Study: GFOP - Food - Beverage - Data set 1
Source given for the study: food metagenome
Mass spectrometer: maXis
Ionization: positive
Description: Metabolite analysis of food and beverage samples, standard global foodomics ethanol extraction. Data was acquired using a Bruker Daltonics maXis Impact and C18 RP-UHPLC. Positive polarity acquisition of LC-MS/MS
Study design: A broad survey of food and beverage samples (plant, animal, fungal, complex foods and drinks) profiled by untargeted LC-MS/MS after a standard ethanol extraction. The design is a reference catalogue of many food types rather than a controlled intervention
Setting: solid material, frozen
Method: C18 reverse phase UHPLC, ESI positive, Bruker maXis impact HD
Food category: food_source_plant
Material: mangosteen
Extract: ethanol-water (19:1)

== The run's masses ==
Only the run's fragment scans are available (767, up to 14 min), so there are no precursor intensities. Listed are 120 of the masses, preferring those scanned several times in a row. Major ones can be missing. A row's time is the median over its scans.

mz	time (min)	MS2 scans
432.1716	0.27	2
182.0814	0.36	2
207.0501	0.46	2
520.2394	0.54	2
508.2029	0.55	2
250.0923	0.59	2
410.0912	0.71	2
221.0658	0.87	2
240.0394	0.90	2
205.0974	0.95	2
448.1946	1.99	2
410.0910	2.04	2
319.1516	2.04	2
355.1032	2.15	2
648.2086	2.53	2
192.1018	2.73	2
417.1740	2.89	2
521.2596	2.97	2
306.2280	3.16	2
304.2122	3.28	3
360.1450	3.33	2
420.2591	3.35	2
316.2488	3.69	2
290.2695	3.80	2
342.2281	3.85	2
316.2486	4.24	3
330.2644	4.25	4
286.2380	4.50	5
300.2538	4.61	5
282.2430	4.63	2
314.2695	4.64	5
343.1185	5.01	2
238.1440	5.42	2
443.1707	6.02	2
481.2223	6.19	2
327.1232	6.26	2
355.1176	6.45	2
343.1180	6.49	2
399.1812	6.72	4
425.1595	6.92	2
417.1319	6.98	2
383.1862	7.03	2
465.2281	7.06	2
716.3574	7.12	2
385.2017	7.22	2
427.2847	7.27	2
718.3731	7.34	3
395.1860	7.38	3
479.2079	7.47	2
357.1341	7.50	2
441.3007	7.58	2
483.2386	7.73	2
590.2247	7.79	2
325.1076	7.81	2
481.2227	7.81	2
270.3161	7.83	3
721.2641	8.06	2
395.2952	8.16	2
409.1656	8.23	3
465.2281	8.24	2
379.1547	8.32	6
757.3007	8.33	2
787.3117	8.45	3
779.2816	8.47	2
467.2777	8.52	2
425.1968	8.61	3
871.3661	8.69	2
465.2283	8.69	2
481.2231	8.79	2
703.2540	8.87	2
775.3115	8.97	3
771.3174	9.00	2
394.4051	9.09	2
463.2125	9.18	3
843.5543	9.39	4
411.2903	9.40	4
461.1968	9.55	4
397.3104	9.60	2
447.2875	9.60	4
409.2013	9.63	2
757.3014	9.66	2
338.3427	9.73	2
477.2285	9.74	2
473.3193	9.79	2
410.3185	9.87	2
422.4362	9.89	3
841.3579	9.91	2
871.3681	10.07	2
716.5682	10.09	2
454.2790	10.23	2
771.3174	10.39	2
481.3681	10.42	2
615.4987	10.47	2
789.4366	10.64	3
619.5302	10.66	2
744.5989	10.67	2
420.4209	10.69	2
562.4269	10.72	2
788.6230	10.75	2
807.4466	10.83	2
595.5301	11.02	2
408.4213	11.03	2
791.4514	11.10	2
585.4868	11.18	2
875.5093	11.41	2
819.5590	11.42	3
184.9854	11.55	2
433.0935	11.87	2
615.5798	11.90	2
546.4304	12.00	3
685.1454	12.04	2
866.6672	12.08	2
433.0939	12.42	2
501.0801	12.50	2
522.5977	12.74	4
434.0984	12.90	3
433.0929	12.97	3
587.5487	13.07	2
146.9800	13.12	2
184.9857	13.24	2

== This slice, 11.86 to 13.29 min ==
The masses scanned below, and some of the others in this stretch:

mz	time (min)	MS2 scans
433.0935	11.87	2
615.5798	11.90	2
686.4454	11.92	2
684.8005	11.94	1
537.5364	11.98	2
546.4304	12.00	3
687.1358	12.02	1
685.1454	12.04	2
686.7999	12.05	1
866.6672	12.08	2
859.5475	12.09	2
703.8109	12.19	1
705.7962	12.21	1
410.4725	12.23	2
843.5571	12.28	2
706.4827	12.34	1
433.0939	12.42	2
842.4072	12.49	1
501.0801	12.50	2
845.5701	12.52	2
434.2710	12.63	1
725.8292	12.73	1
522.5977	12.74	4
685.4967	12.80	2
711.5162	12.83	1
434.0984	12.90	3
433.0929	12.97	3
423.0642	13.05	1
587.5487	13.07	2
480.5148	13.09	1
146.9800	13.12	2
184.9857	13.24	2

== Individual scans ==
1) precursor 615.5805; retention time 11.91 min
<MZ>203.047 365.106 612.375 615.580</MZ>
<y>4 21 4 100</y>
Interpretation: Composition C38H76N2NaO2+; not identified further. This ion alone may not settle the call.

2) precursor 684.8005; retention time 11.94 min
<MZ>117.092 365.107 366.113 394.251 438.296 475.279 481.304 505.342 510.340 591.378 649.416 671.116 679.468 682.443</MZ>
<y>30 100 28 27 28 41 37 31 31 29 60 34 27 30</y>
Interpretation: Likely inorganic or metal-containing ion. A better scan would help confirm this. Confidence 0.78.

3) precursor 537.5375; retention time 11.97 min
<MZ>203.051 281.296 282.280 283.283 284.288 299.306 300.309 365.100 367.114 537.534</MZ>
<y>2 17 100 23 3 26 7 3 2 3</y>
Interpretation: Tentatively N-[2-(hexadecanoylamino)ethyl]hexadecanamide, CCCCCCCCCCCCCCCC(=O)NCCNC(=O)CCCCCCCCCCCCCCC or a related isomer (C34H68N2O2, [M+H]+). Confidence 0.68.
Peak formulas, by exact mass: 537.534 precursor | 299.306 C18H39N2O+ | 282.280 C18H36NO+

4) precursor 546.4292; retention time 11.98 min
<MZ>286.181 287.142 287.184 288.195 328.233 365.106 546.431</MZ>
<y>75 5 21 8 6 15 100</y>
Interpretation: Best ion formula, uncertain: C37H56NO2+. Confidence 0.58.
Peak formulas, by exact mass: 546.431 precursor | 288.195 C18H26NO2+ | 286.181 C18H24NO2+

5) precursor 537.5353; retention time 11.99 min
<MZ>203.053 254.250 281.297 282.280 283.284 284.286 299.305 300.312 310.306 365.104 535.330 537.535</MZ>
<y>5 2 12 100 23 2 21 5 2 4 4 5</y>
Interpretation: Tentatively N-[2-(hexadecanoylamino)ethyl]hexadecanamide, CCCCCCCCCCCCCCCC(=O)NCCNC(=O)CCCCCCCCCCCCCCC or a related isomer (C34H68N2O2, [M+H]+). A better scan would help confirm this. Confidence 0.62.
Peak formulas, by exact mass: 537.535 precursor | 299.305 C18H39N2O+ | 282.280 C18H36NO+

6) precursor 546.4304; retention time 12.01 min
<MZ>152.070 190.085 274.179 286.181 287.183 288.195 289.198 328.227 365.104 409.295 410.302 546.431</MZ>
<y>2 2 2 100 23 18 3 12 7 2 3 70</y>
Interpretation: Best ion formula, uncertain: C37H56NO2+. Confidence 0.58.
Peak formulas, by exact mass: 546.431 precursor | 328.227 C21H30NO2+ | 288.195 C18H26NO2+ | 286.181 C18H24NO2+

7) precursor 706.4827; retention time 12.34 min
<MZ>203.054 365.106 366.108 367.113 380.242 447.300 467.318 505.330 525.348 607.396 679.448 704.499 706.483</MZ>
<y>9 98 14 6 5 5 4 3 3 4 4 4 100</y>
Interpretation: Best ion formula, uncertain: C37H71NO9P+. The selected precursor is its M+2 isotope peak.

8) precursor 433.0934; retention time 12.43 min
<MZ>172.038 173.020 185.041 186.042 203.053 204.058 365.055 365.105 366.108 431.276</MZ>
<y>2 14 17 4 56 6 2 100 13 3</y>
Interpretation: Ranked ion formulas (unconfirmed): C20H16F3N4O2S+, score 0.22.

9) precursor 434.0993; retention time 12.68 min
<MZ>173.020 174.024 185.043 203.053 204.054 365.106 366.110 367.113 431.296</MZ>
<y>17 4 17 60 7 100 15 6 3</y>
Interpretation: Best ion formula, uncertain: C19H20ClF3NO5+.

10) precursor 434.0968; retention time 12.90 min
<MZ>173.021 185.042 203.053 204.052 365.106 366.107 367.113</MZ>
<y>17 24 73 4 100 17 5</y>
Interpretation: Best ion formula, uncertain: C19H20ClF3NO5+.

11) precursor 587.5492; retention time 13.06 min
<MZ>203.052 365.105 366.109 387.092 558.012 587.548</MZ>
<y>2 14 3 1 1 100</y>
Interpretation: Composition C36H72N2NaO2+; not identified further. This ion alone may not settle the call.

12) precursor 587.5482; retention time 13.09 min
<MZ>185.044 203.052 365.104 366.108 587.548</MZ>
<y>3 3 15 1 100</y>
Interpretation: Composition C36H72N2NaO2+; not identified further. This ion alone may not settle the call.

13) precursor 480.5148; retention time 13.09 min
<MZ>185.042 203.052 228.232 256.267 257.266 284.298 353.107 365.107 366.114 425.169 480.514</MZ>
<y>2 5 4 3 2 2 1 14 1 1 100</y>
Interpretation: Best ion formula, uncertain: C32H66NO+. A better scan would help confirm this.

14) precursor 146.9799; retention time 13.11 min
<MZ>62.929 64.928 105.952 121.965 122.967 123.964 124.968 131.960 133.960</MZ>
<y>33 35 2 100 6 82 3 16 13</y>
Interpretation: Likely inorganic or metal-containing ion. Confidence 0.80.

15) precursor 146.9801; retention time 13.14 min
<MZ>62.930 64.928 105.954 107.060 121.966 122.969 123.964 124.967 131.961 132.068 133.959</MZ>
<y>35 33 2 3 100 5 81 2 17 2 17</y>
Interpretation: Likely inorganic or metal-containing ion. Confidence 0.80.

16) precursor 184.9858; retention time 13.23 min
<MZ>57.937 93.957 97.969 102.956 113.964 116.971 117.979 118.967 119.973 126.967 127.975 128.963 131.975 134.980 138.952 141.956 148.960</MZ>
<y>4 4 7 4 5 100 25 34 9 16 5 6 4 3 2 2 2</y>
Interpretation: Likely inorganic or metal-containing ion. Confidence 0.80.

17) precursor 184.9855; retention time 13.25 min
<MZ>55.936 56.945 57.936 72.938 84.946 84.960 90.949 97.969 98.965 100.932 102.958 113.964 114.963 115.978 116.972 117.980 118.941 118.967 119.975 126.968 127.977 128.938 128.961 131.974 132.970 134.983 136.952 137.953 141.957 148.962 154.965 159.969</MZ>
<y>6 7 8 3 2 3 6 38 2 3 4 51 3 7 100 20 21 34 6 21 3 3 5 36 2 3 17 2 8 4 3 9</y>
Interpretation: Likely inorganic or metal-containing ion. A better scan would help confirm this. Confidence 0.78.

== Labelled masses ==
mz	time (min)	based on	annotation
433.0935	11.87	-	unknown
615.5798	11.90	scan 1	probably C38H76N2NaO2+
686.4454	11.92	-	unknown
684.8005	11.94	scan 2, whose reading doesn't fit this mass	unknown
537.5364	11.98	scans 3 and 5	tentatively N-[2-(hexadecanoylamino)ethyl]hexadecanamide or an isomer, C34H68N2O2 [M+H]+, usually a lab contaminant
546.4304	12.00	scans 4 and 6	tentatively C37H56NO2+
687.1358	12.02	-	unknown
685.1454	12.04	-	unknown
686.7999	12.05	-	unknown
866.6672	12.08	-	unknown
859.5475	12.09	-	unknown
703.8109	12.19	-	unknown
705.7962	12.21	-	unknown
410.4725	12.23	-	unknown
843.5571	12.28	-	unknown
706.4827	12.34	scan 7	perhaps an isotope peak of C37H71NO9P+
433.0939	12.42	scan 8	unknown
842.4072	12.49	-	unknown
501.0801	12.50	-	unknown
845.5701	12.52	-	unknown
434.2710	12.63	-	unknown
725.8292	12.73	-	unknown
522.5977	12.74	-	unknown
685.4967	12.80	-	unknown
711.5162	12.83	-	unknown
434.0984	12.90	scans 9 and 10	tentatively C19H20ClF3NO5+
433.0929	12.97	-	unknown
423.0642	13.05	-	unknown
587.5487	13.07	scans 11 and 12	probably C36H72N2NaO2+
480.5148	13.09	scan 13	tentatively C32H66NO+
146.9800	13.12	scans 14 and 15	probably an inorganic or metal-containing ion
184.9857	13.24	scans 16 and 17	probably an inorganic or metal-containing ion